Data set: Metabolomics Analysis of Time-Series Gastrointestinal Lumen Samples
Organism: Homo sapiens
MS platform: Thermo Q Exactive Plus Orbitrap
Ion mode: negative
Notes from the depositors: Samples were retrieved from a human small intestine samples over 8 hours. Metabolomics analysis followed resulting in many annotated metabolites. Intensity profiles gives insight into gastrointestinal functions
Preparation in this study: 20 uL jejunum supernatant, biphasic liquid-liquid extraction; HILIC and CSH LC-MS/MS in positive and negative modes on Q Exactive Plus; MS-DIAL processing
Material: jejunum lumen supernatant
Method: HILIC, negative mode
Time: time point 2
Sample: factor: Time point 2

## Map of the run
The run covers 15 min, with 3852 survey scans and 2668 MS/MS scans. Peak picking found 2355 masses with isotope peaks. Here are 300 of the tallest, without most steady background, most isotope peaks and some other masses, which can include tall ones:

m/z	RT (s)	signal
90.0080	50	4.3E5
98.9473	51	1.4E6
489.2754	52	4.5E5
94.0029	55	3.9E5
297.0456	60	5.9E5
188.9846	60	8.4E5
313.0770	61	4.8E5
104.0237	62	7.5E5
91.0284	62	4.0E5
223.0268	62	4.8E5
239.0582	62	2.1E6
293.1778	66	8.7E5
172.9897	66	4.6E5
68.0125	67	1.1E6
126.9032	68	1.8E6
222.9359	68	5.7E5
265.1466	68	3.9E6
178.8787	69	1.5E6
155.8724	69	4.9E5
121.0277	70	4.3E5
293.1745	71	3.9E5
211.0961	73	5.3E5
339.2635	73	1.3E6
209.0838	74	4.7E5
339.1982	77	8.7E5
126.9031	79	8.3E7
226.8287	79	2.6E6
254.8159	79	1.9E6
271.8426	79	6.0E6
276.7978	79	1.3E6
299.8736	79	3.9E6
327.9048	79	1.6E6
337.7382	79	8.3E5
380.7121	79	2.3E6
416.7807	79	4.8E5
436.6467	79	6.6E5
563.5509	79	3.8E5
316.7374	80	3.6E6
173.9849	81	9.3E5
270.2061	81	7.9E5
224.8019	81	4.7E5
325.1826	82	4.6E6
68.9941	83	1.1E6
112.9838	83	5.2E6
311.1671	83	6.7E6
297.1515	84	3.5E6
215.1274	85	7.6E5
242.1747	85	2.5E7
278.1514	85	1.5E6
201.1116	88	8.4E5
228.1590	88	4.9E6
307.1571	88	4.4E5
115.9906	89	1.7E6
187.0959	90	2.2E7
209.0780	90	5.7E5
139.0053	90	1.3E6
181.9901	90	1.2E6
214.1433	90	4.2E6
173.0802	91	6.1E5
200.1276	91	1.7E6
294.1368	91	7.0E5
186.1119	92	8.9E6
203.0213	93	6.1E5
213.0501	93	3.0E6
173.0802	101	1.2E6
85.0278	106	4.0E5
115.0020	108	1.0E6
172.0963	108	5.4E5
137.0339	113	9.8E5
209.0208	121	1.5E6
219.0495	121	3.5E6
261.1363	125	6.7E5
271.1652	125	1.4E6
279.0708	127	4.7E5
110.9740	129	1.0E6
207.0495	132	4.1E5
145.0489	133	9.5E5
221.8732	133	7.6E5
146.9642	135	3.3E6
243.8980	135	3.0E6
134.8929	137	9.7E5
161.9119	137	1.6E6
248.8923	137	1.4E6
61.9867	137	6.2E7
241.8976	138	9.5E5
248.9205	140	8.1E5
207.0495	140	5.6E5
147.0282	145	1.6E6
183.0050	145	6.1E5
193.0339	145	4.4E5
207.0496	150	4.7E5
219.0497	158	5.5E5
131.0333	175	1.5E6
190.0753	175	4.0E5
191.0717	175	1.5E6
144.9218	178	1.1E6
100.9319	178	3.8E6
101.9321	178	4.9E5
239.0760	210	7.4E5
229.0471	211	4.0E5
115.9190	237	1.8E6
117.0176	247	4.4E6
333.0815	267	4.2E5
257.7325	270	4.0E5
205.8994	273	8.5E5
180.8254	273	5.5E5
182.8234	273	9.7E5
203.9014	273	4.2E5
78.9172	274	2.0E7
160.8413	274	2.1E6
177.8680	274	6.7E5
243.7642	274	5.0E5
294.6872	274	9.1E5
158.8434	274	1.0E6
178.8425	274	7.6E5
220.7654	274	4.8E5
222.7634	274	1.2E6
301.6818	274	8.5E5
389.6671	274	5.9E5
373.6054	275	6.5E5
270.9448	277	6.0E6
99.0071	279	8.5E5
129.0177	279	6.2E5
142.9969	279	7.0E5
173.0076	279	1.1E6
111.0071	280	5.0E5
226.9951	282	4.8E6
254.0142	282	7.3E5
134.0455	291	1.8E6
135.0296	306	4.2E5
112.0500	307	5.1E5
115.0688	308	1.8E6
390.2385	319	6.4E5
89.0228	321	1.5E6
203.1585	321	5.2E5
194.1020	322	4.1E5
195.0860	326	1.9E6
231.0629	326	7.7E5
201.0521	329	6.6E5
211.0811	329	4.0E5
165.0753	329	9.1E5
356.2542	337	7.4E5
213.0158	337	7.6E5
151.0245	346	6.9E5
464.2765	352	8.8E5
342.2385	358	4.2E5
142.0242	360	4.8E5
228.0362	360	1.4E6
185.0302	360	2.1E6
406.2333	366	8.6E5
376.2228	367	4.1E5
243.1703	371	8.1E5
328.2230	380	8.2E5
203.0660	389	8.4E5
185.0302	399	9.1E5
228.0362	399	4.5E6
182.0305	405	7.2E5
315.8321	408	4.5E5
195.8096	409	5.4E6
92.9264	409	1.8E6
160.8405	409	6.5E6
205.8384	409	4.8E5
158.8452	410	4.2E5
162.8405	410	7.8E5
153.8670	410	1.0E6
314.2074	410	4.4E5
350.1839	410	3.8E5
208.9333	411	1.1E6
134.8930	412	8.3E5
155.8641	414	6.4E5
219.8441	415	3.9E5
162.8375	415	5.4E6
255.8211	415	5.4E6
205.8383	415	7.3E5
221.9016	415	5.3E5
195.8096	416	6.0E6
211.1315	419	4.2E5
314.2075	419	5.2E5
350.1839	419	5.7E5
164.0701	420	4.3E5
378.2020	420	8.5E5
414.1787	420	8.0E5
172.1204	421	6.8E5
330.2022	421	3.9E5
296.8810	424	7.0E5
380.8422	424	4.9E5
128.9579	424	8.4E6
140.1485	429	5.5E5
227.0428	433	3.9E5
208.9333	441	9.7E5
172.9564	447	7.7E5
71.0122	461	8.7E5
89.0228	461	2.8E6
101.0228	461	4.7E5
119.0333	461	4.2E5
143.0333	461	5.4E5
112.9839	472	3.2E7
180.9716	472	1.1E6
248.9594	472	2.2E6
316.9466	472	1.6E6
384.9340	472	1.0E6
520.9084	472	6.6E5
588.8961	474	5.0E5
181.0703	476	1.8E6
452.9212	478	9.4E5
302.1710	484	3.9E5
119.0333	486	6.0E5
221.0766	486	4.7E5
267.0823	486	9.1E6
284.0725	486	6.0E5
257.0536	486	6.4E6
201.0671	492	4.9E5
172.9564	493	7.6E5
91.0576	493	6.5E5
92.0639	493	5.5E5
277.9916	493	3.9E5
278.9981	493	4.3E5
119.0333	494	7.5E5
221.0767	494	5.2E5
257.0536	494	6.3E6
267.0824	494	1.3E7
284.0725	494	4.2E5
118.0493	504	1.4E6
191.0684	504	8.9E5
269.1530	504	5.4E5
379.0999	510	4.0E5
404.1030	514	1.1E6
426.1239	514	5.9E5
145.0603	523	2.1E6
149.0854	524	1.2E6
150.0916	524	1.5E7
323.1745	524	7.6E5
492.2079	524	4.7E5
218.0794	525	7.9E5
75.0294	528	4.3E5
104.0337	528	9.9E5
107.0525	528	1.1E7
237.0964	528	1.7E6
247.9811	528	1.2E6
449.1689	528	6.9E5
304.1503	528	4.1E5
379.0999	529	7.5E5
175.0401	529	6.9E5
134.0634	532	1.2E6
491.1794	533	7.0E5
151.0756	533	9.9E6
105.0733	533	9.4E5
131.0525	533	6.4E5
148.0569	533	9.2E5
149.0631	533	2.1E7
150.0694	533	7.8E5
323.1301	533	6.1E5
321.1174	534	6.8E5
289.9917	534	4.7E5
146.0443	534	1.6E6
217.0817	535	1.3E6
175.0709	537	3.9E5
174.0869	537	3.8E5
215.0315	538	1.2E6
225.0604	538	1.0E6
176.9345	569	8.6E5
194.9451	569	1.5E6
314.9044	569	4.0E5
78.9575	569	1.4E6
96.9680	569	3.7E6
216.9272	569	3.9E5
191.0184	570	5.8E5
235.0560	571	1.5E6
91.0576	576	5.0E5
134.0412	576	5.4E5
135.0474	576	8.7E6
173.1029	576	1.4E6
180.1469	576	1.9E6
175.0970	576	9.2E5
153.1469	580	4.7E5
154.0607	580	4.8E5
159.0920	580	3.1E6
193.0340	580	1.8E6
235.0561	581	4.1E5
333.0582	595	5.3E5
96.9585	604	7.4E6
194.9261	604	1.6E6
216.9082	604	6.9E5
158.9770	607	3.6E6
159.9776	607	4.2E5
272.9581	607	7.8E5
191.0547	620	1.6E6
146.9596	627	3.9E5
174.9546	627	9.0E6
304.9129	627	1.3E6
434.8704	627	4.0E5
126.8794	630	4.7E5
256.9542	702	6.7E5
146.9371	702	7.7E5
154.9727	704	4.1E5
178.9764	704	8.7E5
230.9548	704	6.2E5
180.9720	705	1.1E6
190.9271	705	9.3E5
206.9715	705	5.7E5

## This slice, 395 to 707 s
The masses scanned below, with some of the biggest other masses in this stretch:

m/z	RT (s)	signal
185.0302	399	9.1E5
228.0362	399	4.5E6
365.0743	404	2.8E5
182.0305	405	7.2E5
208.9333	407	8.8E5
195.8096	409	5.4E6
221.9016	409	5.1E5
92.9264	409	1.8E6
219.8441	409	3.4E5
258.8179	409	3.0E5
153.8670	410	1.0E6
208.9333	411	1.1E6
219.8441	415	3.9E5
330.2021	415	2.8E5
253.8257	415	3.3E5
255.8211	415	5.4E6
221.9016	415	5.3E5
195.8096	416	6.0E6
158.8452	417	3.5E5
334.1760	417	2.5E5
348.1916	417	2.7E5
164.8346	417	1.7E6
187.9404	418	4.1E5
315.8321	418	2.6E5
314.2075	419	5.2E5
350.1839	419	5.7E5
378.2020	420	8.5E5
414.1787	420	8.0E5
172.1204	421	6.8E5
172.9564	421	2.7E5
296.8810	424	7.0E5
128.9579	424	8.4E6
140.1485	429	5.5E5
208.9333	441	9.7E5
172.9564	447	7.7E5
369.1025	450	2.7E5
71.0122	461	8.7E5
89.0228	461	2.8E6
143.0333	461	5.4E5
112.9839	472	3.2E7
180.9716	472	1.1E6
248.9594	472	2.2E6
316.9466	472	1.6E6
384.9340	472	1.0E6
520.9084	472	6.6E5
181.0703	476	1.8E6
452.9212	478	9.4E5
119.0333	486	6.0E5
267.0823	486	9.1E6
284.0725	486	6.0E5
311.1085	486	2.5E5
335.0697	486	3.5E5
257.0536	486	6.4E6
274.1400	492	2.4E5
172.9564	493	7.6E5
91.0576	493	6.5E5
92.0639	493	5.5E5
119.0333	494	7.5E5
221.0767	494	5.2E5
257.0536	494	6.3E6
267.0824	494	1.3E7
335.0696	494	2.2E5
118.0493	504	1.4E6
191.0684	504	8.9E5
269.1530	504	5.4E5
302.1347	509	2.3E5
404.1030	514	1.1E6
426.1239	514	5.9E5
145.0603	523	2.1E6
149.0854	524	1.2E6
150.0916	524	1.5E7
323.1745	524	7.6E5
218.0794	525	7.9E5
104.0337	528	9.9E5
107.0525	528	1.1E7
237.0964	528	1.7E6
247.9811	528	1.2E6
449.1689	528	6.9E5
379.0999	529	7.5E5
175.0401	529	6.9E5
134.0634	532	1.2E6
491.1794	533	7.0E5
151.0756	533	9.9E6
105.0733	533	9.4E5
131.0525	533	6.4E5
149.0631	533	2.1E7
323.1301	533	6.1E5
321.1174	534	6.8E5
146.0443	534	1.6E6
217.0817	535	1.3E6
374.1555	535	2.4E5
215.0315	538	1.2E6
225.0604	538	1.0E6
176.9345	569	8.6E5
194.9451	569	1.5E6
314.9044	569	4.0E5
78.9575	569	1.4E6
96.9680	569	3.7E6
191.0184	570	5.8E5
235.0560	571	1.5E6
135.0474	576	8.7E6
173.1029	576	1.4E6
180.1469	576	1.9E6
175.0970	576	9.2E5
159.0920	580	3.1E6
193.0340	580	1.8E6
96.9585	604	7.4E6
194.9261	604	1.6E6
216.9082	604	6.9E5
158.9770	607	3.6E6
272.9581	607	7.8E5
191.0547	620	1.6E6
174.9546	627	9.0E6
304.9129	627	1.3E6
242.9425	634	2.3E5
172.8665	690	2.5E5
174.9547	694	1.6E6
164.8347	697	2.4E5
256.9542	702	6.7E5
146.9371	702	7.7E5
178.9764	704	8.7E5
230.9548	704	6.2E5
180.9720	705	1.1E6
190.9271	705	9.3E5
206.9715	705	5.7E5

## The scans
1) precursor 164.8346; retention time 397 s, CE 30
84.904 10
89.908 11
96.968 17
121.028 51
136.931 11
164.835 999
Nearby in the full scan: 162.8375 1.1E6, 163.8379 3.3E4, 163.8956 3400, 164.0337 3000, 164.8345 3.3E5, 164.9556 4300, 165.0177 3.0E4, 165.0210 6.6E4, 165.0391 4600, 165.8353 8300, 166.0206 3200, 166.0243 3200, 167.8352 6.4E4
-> Likely inorganic or metal-containing ion. (p = 0.65)

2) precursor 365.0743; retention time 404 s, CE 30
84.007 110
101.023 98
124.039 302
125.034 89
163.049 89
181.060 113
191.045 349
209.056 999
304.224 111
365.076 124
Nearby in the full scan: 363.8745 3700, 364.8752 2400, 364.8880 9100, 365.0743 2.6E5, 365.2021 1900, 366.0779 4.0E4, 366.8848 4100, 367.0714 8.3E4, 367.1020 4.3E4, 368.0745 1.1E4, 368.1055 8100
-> Candidate ion formulas, none certain: C12H18N2O9P- 0.24; C19H13N2O6- 0.11.

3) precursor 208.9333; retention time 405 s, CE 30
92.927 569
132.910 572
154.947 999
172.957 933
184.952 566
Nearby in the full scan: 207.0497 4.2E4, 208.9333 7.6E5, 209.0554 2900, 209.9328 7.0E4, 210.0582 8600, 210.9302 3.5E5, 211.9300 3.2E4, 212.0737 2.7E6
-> Likely inorganic or metal-containing ion. (p = 0.65)

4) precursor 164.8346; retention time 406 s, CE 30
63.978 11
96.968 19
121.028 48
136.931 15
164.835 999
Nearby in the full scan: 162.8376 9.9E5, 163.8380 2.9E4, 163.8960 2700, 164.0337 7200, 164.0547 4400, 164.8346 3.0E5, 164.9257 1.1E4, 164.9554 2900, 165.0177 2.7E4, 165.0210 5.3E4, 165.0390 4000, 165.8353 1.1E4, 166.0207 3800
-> Likely inorganic or metal-containing ion. (p = 0.65)

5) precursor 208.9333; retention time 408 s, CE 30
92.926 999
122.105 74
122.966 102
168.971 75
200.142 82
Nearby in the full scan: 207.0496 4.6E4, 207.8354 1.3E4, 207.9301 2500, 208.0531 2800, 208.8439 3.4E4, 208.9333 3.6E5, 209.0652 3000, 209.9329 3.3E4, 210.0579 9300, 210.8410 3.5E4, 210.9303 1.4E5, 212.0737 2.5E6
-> Likely inorganic or metal-containing ion. (p = 0.65)

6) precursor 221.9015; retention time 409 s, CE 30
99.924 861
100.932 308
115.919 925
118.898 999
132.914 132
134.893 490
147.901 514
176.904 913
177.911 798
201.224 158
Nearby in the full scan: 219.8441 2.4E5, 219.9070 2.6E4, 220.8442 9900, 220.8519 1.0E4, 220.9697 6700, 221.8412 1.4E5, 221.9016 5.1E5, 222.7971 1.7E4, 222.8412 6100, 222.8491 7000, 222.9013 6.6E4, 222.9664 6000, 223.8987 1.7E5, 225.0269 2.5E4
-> Likely inorganic or metal-containing ion. (p = 0.80)

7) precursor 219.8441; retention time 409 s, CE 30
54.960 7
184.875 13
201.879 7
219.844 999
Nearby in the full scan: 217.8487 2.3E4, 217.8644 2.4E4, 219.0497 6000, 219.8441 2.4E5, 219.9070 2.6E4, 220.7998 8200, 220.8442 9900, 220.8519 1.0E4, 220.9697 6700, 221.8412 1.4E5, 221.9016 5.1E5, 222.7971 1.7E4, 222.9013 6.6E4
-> Likely inorganic or metal-containing ion. (p = 0.80)

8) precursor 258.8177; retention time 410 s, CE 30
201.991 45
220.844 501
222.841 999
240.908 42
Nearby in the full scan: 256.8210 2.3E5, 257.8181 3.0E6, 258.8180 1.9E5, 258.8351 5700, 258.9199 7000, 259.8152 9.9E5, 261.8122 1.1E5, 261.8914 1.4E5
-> Likely inorganic or metal-containing ion. (p = 0.65)

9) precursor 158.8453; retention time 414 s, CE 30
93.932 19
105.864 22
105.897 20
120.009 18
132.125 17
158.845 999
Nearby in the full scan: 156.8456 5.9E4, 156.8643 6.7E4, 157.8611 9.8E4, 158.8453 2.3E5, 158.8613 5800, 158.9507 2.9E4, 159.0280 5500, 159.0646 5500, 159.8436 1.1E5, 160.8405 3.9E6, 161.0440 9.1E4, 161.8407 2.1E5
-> Likely inorganic or metal-containing ion. (p = 0.65)

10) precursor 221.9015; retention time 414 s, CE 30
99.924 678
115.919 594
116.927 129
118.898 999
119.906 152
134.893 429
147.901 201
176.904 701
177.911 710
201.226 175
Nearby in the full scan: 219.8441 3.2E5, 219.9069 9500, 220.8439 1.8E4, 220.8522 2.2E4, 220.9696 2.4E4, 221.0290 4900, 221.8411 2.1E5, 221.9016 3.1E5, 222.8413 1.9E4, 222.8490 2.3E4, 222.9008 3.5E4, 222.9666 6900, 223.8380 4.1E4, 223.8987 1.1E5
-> Likely inorganic or metal-containing ion. (p = 0.80)

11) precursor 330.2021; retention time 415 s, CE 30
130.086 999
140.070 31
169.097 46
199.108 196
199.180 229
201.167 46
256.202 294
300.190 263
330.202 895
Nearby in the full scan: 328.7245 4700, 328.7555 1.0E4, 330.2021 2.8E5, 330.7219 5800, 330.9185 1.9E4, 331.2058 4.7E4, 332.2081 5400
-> Likely formula C15H29N3O5 ([M-H]-, ion C15H28N3O5-). (p = 0.99). Class: Carboxylic acids and derivatives.
Ranked candidates for C15H29N3O5 [M-H]-: Ser-Leu-Leu, CC(C)CC(NC(=O)C(CC(C)C)NC(=O)C(N)CO)C(=O)O: 0.06; Ser-Ile-Leu, CCC(C)C(NC(=O)C(N)CO)C(=O)NC(CC(C)C)C(=O)O: 0.05; Ser-Ile-Ile, CCC(C)C(NC(=O)C(NC(=O)C(N)CO)C(C)CC)C(=O)O: 0.04; Ser-Leu-Ile, CCC(C)C(NC(=O)C(CC(C)C)NC(=O)C(N)CO)C(=O)O: 0.04; something else: 0.81
Peak formulas, by exact mass: 130.086 = C6H12NO2-; 169.097 = C8H13N2O2-; 199.108 = C9H15N2O3-; 199.180 = C11H23N2O-; 300.190 = C14H26N3O4-; 330.202 = C15H28N3O5- (precursor)

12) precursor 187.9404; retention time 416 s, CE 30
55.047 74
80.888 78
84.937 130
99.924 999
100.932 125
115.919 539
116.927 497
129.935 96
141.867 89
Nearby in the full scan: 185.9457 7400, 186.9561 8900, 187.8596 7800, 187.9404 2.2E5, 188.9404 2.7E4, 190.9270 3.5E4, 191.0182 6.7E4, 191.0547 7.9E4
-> Likely inorganic or metal-containing ion. (p = 0.80)

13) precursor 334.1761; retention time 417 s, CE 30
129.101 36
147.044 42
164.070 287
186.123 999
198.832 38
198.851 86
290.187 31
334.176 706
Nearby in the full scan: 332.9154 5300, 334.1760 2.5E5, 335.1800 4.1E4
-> Likely formula C17H25N3O4 ([M-H]-, ion C17H24N3O4-). (p = 0.97).
Ranked candidates for C17H25N3O4 [M-H]-: Gly-Leu-Phe, CC(C)CC(NC(=O)CN)C(=O)NC(Cc1ccccc1)C(=O)O: 0.07; Gly-Ile-Phe, CCC(C)C(NC(=O)CN)C(=O)NC(Cc1ccccc1)C(=O)O: 0.04; something else: 0.89
Peak formulas, by exact mass: 147.044 = C9H7O2-; 164.070 = C9H10NO2-; 186.123 = C8H16N3O2-; 334.176 = C17H24N3O4- (precursor)

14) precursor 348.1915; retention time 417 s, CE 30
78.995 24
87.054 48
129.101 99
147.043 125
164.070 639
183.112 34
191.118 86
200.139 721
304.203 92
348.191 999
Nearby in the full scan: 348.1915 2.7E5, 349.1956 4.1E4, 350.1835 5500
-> Likely formula C18H27N3O4 ([M-H]-, ion C18H26N3O4-). (p = 0.99).
Ranked candidates for C18H27N3O4 [M-H]-: Leu-Ala-Phe, CC(C)CC(N)C(=O)NC(C)C(=O)NC(Cc1ccccc1)C(=O)O: 0.24; Ile-Ala-Phe, CCC(C)C(N)C(=O)NC(C)C(=O)NC(Cc1ccccc1)C(=O)O: 0.08; Ala-Leu-Phe, CC(C)CC(NC(=O)C(C)N)C(=O)NC(Cc1ccccc1)C(=O)O: 0.03; something else: 0.65
Peak formulas, by exact mass: 87.054 = C3H7N2O-; 129.101 = C6H13N2O-; 147.043 = C9H7O2-; 164.070 = C9H10NO2-; 183.112 = C9H15N2O2-; 191.118 = C11H15N2O-; 200.139 = C9H18N3O2-; 348.191 = C18H26N3O4- (precursor)

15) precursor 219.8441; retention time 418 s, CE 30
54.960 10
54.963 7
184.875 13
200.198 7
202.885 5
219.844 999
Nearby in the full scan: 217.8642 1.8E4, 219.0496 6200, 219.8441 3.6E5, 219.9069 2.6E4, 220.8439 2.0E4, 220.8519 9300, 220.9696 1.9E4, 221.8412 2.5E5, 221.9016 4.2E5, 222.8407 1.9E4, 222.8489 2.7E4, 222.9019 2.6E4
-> Likely inorganic or metal-containing ion. (p = 0.80)

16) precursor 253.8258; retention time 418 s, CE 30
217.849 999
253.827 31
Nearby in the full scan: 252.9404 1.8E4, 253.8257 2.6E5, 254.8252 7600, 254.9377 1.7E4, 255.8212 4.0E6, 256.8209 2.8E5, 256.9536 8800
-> Likely inorganic or metal-containing ion. (p = 0.65)

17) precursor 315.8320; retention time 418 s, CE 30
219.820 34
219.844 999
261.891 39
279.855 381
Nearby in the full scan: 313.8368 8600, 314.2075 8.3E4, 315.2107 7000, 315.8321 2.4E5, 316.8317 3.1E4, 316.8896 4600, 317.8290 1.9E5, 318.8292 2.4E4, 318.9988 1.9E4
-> Likely inorganic or metal-containing ion. This scan alone may not settle the call. (p = 0.78)

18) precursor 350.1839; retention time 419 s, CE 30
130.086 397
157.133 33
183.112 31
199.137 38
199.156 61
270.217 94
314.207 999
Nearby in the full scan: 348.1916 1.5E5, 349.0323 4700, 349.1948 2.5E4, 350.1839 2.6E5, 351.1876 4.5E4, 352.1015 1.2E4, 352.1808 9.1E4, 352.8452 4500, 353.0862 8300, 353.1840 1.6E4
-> Likely formula C15H29N3O4 ([M+Cl]-, ion C15H29ClN3O4-). Another ion of the same compound would help confirm this. (p = 0.91).
Peak formulas, by exact mass: 130.086 = C6H12NO2-; 270.217 = C14H28N3O2-; 314.207 = C15H28N3O4-

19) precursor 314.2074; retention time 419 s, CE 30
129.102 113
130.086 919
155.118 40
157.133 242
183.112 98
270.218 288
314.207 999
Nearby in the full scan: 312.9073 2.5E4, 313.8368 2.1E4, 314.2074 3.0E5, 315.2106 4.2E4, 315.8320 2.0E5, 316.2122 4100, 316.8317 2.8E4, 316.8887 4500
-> Elutes with scan 18, and together they fit one molecule, C15H29N3O4, as [M+Cl]- there and [M-H]- here. That would make the ion C15H28N3O4-.
Ranked candidates for C15H29N3O4 [M-H]-: Ala-Ile-Ile, CCC(C)C(NC(=O)C(NC(=O)C(C)N)C(C)CC)C(=O)O: 0.06; Ala-Leu-Leu, CC(C)CC(NC(=O)C(CC(C)C)NC(=O)C(C)N)C(=O)O: 0.04; something else: 0.90
Peak formulas, by exact mass: 129.102 = C6H13N2O-; 130.086 = C6H12NO2-; 155.118 = C8H15N2O-; 157.133 = C8H17N2O-; 183.112 = C9H15N2O2-; 270.218 = C14H28N3O2-; 314.207 = C15H28N3O4- (precursor)

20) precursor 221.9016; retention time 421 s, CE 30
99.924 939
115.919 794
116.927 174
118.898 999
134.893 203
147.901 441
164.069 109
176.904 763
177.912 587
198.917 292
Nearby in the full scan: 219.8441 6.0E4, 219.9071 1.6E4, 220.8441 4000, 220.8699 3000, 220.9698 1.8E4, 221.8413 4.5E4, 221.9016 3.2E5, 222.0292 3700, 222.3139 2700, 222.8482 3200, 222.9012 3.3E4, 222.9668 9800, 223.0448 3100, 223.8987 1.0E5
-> Likely inorganic or metal-containing ion. (p = 0.80)

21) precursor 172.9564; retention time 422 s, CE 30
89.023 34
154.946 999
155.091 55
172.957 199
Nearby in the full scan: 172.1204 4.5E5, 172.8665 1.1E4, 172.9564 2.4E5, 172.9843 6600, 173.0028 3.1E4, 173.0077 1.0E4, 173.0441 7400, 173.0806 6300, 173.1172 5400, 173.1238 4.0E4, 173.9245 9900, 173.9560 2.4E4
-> Likely inorganic or metal-containing ion. This scan alone may not settle the call. (p = 0.78)

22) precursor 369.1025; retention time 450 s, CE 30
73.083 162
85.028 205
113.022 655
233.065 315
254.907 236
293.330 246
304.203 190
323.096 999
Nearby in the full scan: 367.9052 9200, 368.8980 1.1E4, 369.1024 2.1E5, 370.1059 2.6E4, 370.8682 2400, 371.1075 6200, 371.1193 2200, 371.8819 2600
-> Ion formula C13H21O12-; adduct and structure open. (p = 0.97).
Peak formulas, by exact mass: 85.028 = C4H5O2-; 113.022 = C5H5O3-; 233.065 = C9H13O7-; 323.096 = C12H19O10-

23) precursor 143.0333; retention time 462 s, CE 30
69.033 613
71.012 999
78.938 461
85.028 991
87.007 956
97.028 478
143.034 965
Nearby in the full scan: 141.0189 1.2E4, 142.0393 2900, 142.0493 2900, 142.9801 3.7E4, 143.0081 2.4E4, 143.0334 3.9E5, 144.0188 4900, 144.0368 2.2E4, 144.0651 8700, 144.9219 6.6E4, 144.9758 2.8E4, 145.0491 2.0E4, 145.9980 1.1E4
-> Ion formula C6H7O4-; adduct and structure open. (p = 1.00).
Peak formulas, by exact mass: 69.033 = C4H5O-; 71.012 = C3H3O2-; 85.028 = C4H5O2-; 87.007 = C3H3O3-; 97.028 = C5H5O2-; 143.034 = C6H7O4- (precursor)

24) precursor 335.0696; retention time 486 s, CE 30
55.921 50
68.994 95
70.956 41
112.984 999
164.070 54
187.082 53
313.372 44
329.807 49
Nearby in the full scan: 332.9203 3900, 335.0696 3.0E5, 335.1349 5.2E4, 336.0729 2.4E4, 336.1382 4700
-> Ion formula C9H16N2NaO10-; adduct and structure open. Another ion of the same compound would help confirm this. (p = 0.90).
Peak formulas, by exact mass: 68.994 = CH2NaO2-; 112.984 = C2H2NaO4-; 164.070 = C9H10NO2-

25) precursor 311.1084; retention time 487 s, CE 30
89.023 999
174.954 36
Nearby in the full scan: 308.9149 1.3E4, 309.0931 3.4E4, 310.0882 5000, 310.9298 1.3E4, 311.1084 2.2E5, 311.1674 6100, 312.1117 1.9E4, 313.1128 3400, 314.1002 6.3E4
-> Candidate ion formulas, none certain: C10H19N2O9- 0.23; C19H16FO3- 0.13.

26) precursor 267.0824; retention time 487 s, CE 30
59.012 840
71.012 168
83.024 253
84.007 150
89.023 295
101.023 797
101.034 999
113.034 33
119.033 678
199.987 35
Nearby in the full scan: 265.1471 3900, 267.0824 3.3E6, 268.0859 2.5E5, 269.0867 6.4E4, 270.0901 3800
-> [M+HCOO]- of C7H14N2O6; a weak lead is 2-(carbamoylamino)-2-deoxy-galactopyranose, NC(=O)NC1C(O)OC(CO)C(O)C1O or something close to it. (p = 0.51). Class: Organooxygen compounds.
Ranked candidates for C7H14N2O6 [M+HCOO]-: 2-(carbamoylamino)-2-deoxy-galactopyranose, NC(=O)NC1C(O)OC(CO)C(O)C1O: 0.25; Antibiotic SF 1933, NC(=O)NC(C=O)C(O)C(O)C(O)CO: 0.14; NC(=O)NC1OC(CO)C(O)C(O)C1O: 0.07; NC(=O)C1(O)OC(CO)C(O)C(O)C1N: 0.05; something else: 0.49
Peak formulas, by exact mass: 59.012 = C2H3O2-; 71.012 = C3H3O2-; 83.024 = C3H3N2O-; 84.007 = C3H2NO2-; 89.023 = C3H5O3-; 101.023 = C4H5O3-; 101.034 = C3H5N2O2-; 119.033 = C4H7O4-

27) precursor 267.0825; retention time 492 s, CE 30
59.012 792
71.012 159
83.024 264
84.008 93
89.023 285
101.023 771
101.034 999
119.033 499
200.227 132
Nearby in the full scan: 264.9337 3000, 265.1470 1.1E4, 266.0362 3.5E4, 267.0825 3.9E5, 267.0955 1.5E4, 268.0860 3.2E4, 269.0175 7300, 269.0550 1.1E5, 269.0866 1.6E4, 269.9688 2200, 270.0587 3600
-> [M+HCOO]- of C7H14N2O6; a weak lead is 2-(carbamoylamino)-2-deoxy-galactopyranose, NC(=O)NC1C(O)OC(CO)C(O)C1O or something close to it. (p = 0.51). Class: Organooxygen compounds.
Ranked candidates for C7H14N2O6 [M+HCOO]-: 2-(carbamoylamino)-2-deoxy-galactopyranose, NC(=O)NC1C(O)OC(CO)C(O)C1O: 0.25; Antibiotic SF 1933, NC(=O)NC(C=O)C(O)C(O)C(O)CO: 0.14; NC(=O)NC1OC(CO)C(O)C(O)C1O: 0.07; NC(=O)C1(O)OC(CO)C(O)C(O)C1N: 0.05; something else: 0.49
Peak formulas, by exact mass: 59.012 = C2H3O2-; 71.012 = C3H3O2-; 83.024 = C3H3N2O-; 84.008 = C3H2NO2-; 89.023 = C3H5O3-; 101.023 = C4H5O3-; 101.034 = C3H5N2O2-; 119.033 = C4H7O4-

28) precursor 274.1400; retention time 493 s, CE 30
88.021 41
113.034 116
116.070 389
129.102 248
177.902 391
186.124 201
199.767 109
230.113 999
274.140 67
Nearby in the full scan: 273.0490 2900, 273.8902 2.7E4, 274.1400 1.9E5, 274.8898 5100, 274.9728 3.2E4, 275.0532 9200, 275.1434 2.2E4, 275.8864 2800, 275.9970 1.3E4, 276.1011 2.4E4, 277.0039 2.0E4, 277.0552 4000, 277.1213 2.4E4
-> Likely formula C11H21N3O5 ([M-H]-, ion C11H20N3O5-). (p = 0.95).
Ranked candidates for C11H21N3O5 [M-H]-: Thr-Gly-Val, CC(C)C(NC(=O)CNC(=O)C(N)C(C)O)C(=O)O: 0.45; something else: 0.55
Peak formulas, by exact mass: 113.034 = C4H5N2O2-; 116.070 = C5H10NO2-; 129.102 = C6H13N2O-; 186.124 = C8H16N3O2-; 230.113 = C9H16N3O4-; 274.140 = C11H20N3O5- (precursor)

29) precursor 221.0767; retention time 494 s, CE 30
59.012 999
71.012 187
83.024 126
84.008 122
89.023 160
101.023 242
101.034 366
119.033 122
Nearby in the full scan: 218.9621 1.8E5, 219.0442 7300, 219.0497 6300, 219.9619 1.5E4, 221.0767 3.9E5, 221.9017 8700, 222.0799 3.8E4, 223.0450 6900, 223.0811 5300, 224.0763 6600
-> Comes out with scan 27, and the two masses fit one molecule, C7H14N2O6, as [M+HCOO]- there and [M-H]- here. So this ion is probably C7H13N2O6-.
Peak formulas, by exact mass: 59.012 = C2H3O2-; 71.012 = C3H3O2-; 83.024 = C3H3N2O-; 84.008 = C3H2NO2-; 89.023 = C3H5O3-; 101.023 = C4H5O3-; 101.034 = C3H5N2O2-; 119.033 = C4H7O4-

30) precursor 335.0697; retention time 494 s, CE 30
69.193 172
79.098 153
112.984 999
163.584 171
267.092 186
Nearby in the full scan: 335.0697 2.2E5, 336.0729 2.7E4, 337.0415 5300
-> Appears at about the same time as scan 27, and together they fit one molecule, C7H14N2O6, as [M+HCOO]- there and [M+HCOO+HCOONa]- here. That would make the ion C9H16N2NaO10-.
Peak formulas, by exact mass: 112.984 = C2H2NaO4-

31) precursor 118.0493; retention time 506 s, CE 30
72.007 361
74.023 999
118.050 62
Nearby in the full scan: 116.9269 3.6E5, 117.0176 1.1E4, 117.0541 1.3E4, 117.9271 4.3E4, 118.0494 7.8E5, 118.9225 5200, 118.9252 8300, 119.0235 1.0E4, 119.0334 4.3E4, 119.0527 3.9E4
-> C4H9NO3, seen as [M-H]-; assigned to threonine, CC(O)C(N)C(=O)O. (p = 0.93). Class: Carboxylic acids and derivatives.
Ranked candidates for C4H9NO3 [M-H]-: threonine, CC(O)C(N)C(=O)O: 0.93; something else: 0.07
Peak formulas, by exact mass: 72.007 = C2H2NO2-; 74.023 = C2H4NO2- glycinate; 118.050 = C4H8NO3- (precursor)

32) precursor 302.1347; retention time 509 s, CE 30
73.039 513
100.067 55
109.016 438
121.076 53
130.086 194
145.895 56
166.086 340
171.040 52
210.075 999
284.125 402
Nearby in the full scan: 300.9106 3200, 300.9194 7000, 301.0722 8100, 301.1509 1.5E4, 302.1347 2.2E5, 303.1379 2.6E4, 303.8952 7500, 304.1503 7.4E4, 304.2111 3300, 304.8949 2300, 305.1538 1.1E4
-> Likely formula C12H21N3O6 ([M-H]-, ion C12H20N3O6-). (p = 0.97).
Ranked candidates for C12H21N3O6 [M-H]-: Gly-Asp-Ile, CCC(C)C(NC(=O)C(CC(=O)O)NC(=O)CN)C(=O)O: 0.16; Gly-Asp-Leu, CC(C)CC(NC(=O)C(CC(=O)O)NC(=O)CN)C(=O)O: 0.11; something else: 0.73
Peak formulas, by exact mass: 73.039 = C2H5N2O-; 121.076 = C7H9N2-; 130.086 = C6H12NO2-; 166.086 = C9H12NO2-; 171.040 = C6H7N2O4-; 210.075 = C10H12NO4-

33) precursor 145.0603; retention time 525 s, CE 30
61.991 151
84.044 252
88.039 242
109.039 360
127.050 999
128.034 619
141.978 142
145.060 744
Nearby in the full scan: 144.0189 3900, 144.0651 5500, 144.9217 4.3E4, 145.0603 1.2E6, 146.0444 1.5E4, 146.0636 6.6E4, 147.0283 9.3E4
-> Ion formula C5H9N2O3-; adduct and structure open. (p = 1.00). Class: Carboxylic acids and derivatives.
Peak formulas, by exact mass: 84.044 = C4H6NO-; 88.039 = C3H6NO2-; 109.039 = C5H5N2O-; 127.050 = C5H7N2O2-; 128.034 = C5H6NO3-; 145.060 = C5H9N2O3- (precursor)

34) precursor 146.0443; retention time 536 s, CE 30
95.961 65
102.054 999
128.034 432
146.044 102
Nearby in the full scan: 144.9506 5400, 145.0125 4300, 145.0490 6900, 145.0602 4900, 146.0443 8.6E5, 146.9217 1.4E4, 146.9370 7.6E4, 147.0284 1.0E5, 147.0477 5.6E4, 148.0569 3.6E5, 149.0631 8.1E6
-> Likely formula C5H9NO4 ([M-H]-, ion C5H8NO4-). (p = 0.96).
Ranked candidates for C5H9NO4 [M-H]-: glutamic acid, NC(CCC(=O)O)C(=O)O: 0.44; threo-beta-Methylaspartic acid, CC(C(=O)O)C(N)C(=O)O: 0.11; 5-amino-4-hydroxy-5-oxopentanoic acid, NC(=O)C(O)CCC(=O)O (in silico): 0.03; something else: 0.42
Peak formulas, by exact mass: 102.054 = C4H8NO2-; 128.034 = C5H6NO3-; 146.044 = C5H8NO4- (precursor)

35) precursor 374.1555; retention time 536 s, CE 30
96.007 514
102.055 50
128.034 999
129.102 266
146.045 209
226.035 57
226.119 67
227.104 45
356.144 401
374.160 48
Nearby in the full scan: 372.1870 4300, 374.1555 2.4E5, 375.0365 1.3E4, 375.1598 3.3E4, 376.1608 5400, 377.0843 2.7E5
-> [M-H]- of C15H25N3O8; a weak lead is Leu-Asp-Glu, CC(C)CC(N)C(=O)NC(CC(=O)O)C(=O)NC(CCC(=O)O)C(=O)O or something close to it. (p = 0.51).
Ranked candidates for C15H25N3O8 [M-H]-: Ile-Asp-Glu, CCC(C)C(N)C(=O)NC(CC(=O)O)C(=O)NC(CCC(=O)O)C(=O)O: 0.06; Leu-Asp-Glu, CC(C)CC(N)C(=O)NC(CC(=O)O)C(=O)NC(CCC(=O)O)C(=O)O: 0.06; something else: 0.88
Peak formulas, by exact mass: 96.007 = C4H2NO2-; 102.055 = C4H8NO2-; 128.034 = C5H6NO3-; 129.102 = C6H13N2O-; 146.045 = C5H8NO4-; 226.035 = C9H8NO6-; 226.119 = C10H16N3O3-; 356.144 = C15H22N3O7-

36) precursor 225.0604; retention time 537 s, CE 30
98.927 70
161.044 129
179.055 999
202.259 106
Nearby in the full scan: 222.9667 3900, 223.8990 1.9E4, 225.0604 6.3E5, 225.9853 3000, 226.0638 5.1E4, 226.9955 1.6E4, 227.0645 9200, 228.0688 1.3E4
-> Ion formula C7H13O8-; adduct and structure open. (p = 1.00).
Peak formulas, by exact mass: 161.044 = C6H9O5-; 179.055 = C6H11O6-

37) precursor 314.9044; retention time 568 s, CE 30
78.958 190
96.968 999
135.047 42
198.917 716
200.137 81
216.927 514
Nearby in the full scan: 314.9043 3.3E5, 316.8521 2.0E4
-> Likely inorganic or metal-containing ion. (p = 0.80)

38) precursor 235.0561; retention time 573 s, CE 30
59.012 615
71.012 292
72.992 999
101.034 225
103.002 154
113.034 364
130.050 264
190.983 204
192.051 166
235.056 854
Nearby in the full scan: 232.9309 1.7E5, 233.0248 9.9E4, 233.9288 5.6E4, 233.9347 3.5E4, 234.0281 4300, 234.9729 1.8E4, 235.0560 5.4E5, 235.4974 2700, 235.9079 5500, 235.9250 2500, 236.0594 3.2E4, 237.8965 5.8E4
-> Likely formula C7H12N2O7 ([M-H]-, ion C7H11N2O7-). (p = 0.98).
Ranked candidates for C7H12N2O7 [M-H]-: NC(=O)NC(C=O)C(O)C(O)C(O)C(=O)O (in silico): 0.15; something else: 0.85
Peak formulas, by exact mass: 59.012 = C2H3O2-; 71.012 = C3H3O2-; 72.992 = C2HO3-; 101.034 = C3H5N2O2-; 103.002 = C3H3O4-; 113.034 = C4H5N2O2-; 130.050 = C5H8NO3-; 192.051 = C6H10NO6-; 235.056 = C7H11N2O7- (precursor)

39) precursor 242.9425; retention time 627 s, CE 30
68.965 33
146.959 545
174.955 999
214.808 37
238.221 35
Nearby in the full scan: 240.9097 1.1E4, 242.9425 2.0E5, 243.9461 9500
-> Likely inorganic or metal-containing ion. (p = 0.65)

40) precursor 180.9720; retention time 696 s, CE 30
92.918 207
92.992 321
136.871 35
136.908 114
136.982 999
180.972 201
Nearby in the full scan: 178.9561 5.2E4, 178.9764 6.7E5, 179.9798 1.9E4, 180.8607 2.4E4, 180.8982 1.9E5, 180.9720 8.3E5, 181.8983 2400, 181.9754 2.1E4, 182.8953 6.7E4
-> Likely inorganic or metal-containing ion. (p = 0.80)

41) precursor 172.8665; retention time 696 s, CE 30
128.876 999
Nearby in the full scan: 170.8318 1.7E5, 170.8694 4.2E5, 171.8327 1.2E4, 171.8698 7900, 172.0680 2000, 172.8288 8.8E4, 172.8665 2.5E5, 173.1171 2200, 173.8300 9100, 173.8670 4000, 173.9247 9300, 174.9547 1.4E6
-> Likely inorganic or metal-containing ion. (p = 0.65)

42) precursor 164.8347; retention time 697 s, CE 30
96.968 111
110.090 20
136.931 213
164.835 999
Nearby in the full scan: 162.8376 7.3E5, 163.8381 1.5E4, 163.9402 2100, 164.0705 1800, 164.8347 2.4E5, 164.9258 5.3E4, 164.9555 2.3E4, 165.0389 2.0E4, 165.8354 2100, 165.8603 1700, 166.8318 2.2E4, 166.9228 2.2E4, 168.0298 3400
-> Likely inorganic or metal-containing ion. This scan alone may not settle the call. (p = 0.71)

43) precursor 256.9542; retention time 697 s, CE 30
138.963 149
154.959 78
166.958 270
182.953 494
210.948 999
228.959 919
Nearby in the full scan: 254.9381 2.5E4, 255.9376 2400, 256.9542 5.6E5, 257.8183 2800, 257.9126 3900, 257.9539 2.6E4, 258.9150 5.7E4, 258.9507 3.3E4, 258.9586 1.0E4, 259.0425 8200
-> Likely inorganic or metal-containing ion. (p = 0.80)

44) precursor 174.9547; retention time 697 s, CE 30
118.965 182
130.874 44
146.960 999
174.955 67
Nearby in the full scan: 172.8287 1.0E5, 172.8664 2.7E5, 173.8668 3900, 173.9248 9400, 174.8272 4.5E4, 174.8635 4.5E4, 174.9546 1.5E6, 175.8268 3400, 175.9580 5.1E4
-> Likely calcium adduct ion: CaC3H3O6-. (p = 0.89)

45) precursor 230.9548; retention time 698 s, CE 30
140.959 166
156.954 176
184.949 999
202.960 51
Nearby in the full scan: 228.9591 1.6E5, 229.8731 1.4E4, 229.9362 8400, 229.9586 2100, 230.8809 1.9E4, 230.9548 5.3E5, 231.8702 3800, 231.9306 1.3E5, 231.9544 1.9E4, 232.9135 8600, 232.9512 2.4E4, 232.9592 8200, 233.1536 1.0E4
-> Likely inorganic or metal-containing ion. (p = 0.80)

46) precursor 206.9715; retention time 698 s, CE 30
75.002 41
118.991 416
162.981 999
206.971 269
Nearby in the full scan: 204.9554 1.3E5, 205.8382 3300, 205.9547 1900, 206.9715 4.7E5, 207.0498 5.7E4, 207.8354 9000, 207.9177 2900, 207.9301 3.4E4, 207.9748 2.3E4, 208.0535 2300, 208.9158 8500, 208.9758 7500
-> Likely formula C4HF5O4 ([M-H]-, ion C4F5O4-). This scan alone may not settle the call. (p = 0.70).
Peak formulas, by exact mass: 118.991 = C2F5-; 162.981 = C3F5O2-; 206.971 = C4F5O4- (precursor)

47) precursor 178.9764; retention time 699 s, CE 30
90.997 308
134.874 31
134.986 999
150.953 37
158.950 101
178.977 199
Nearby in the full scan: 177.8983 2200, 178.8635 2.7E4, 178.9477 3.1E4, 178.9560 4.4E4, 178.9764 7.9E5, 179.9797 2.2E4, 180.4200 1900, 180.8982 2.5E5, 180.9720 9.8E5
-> Likely inorganic or metal-containing ion. (p = 0.80)

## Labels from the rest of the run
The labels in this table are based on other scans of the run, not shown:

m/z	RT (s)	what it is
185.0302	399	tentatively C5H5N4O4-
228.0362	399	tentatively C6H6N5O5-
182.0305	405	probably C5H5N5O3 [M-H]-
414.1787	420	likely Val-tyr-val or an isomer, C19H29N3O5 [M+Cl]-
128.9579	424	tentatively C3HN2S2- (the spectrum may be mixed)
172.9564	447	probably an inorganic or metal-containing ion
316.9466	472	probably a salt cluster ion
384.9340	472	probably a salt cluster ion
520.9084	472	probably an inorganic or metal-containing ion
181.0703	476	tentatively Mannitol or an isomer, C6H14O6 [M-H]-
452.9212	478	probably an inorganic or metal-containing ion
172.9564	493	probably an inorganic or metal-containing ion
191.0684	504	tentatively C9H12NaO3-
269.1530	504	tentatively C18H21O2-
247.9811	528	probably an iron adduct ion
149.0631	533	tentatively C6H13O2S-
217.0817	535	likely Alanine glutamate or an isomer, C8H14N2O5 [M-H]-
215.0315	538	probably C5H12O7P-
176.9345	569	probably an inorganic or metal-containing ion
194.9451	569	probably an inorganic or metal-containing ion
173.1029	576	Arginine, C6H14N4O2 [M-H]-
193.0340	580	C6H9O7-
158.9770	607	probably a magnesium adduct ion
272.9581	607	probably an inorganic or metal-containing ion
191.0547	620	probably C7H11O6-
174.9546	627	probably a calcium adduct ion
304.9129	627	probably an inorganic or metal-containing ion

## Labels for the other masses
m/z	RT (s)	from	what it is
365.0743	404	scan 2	unassigned
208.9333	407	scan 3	probably an inorganic or metal-containing ion
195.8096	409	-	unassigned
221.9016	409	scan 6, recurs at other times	probably an inorganic or metal-containing ion (perhaps background, or a peak's tail)
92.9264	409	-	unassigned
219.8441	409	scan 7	probably an inorganic or metal-containing ion
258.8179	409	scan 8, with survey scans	probably an isotope peak of 255.8211
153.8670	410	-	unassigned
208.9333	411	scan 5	probably an inorganic or metal-containing ion
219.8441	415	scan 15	probably an inorganic or metal-containing ion
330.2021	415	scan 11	probably C15H29N3O5 [M-H]-
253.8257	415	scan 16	probably an inorganic or metal-containing ion
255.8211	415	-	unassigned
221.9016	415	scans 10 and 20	probably an inorganic or metal-containing ion
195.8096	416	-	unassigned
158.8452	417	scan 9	probably an inorganic or metal-containing ion
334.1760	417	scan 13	probably C17H25N3O4 [M-H]-
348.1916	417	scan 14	probably C18H27N3O4 [M-H]-
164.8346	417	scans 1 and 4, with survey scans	probably an isotope peak of 162.8375
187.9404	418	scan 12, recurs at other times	probably an inorganic or metal-containing ion (perhaps background, or a peak's tail)
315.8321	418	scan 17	probably an inorganic or metal-containing ion
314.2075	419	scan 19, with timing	probably [M-H]- of the molecule that gives 350.1839 (C15H29N3O4)
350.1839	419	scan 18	probably C15H29N3O4 [M+Cl]-
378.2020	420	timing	probably [M-H]- of the molecule that gives 414.1787 (likely Val-tyr-val or an isomer)
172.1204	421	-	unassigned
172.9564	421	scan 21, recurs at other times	probably an inorganic or metal-containing ion (perhaps background, or a peak's tail)
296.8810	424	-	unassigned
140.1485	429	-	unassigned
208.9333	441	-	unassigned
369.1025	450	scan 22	C13H21O12-
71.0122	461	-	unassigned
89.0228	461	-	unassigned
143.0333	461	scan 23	C6H7O4-
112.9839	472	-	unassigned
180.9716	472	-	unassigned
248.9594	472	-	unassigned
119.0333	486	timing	probably an in-source fragment of the molecule that gives 267.0823 (tentatively 2-(carbamoylamino)-2-deoxy-galactopyranose or an isomer)
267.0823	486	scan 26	tentatively 2-(carbamoylamino)-2-deoxy-galactopyranose or an isomer, C7H14N2O6 [M+HCOO]-
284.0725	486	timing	probably [M+NO3]- of the molecule that gives 267.0823 (tentatively 2-(carbamoylamino)-2-deoxy-galactopyranose or an isomer)
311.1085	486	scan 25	unassigned
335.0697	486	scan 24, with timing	probably [M+HCOO+HCOONa]- of the molecule that gives 267.0823 (tentatively 2-(carbamoylamino)-2-deoxy-galactopyranose or an isomer)
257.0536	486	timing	probably [M+Cl]- of the molecule that gives 267.0823 (tentatively 2-(carbamoylamino)-2-deoxy-galactopyranose or an isomer)
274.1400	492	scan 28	probably C11H21N3O5 [M-H]-
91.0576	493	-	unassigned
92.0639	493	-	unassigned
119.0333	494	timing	probably an in-source fragment of the molecule that gives 267.0824 (tentatively 2-(carbamoylamino)-2-deoxy-galactopyranose or an isomer)
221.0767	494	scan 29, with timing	probably [M-H]- of the molecule that gives 267.0824 (tentatively 2-(carbamoylamino)-2-deoxy-galactopyranose or an isomer)
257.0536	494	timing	probably [M+Cl]- of the molecule that gives 267.0824 (tentatively 2-(carbamoylamino)-2-deoxy-galactopyranose or an isomer)
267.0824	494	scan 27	tentatively 2-(carbamoylamino)-2-deoxy-galactopyranose or an isomer, C7H14N2O6 [M+HCOO]-
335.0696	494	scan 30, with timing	probably [M+HCOO+HCOONa]- of the molecule that gives 267.0824 (tentatively 2-(carbamoylamino)-2-deoxy-galactopyranose or an isomer)
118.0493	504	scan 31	threonine, C4H9NO3 [M-H]-
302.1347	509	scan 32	probably C12H21N3O6 [M-H]-
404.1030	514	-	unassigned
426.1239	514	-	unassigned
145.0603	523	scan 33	C5H9N2O3-
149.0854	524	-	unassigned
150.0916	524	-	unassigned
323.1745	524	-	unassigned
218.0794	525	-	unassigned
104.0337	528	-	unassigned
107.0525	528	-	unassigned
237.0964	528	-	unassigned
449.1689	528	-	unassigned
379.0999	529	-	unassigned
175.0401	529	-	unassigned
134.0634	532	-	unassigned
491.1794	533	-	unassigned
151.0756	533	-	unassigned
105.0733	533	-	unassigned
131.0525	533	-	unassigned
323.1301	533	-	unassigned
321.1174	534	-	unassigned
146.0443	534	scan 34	probably C5H9NO4 [M-H]-
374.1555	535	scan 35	tentatively Leu-Asp-Glu or an isomer, C15H25N3O8 [M-H]-
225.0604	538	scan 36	C7H13O8-
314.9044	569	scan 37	probably an inorganic or metal-containing ion
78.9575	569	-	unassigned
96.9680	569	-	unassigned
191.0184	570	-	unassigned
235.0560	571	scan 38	probably C7H12N2O7 [M-H]-
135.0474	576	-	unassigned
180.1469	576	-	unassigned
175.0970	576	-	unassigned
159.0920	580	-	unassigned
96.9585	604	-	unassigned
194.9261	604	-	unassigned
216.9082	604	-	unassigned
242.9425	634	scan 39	probably an inorganic or metal-containing ion
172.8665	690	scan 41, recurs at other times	probably an inorganic or metal-containing ion (perhaps background, or a peak's tail)
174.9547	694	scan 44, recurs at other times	probably a calcium adduct ion (perhaps background, or a peak's tail)
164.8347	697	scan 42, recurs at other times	probably an inorganic or metal-containing ion (perhaps background, or a peak's tail)
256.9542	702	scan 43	probably an inorganic or metal-containing ion
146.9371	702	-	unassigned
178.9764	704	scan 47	probably an inorganic or metal-containing ion
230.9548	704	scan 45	probably an inorganic or metal-containing ion
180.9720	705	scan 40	probably an inorganic or metal-containing ion
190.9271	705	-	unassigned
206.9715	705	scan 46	probably C4HF5O4 [M-H]-

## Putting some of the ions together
- At 419 s, 2 masses probably come from one molecule, C15H29N3O4: 350.1839 [M+Cl]- and 314.2075 [M-H]-.
- At 420 s, 2 masses probably come from one molecule, likely Val-tyr-val or an isomer (C19H29N3O5): 414.1787 [M+Cl]- and 378.2020 [M-H]-.
- At 486 s, 5 masses probably come from one molecule, tentatively 2-(carbamoylamino)-2-deoxy-galactopyranose or an isomer (C7H14N2O6): 267.0823 [M+HCOO]-, 257.0536 [M+Cl]-, 284.0725 [M+NO3]-, 335.0697 [M+HCOO+HCOONa]- and 119.0333 fragment.
- At 494 s, 5 masses probably come from one molecule, tentatively 2-(carbamoylamino)-2-deoxy-galactopyranose or an isomer (C7H14N2O6): 267.0824 [M+HCOO]-, 221.0767 [M-H]-, 257.0536 [M+Cl]-, 335.0696 [M+HCOO+HCOONa]- and 119.0333 fragment.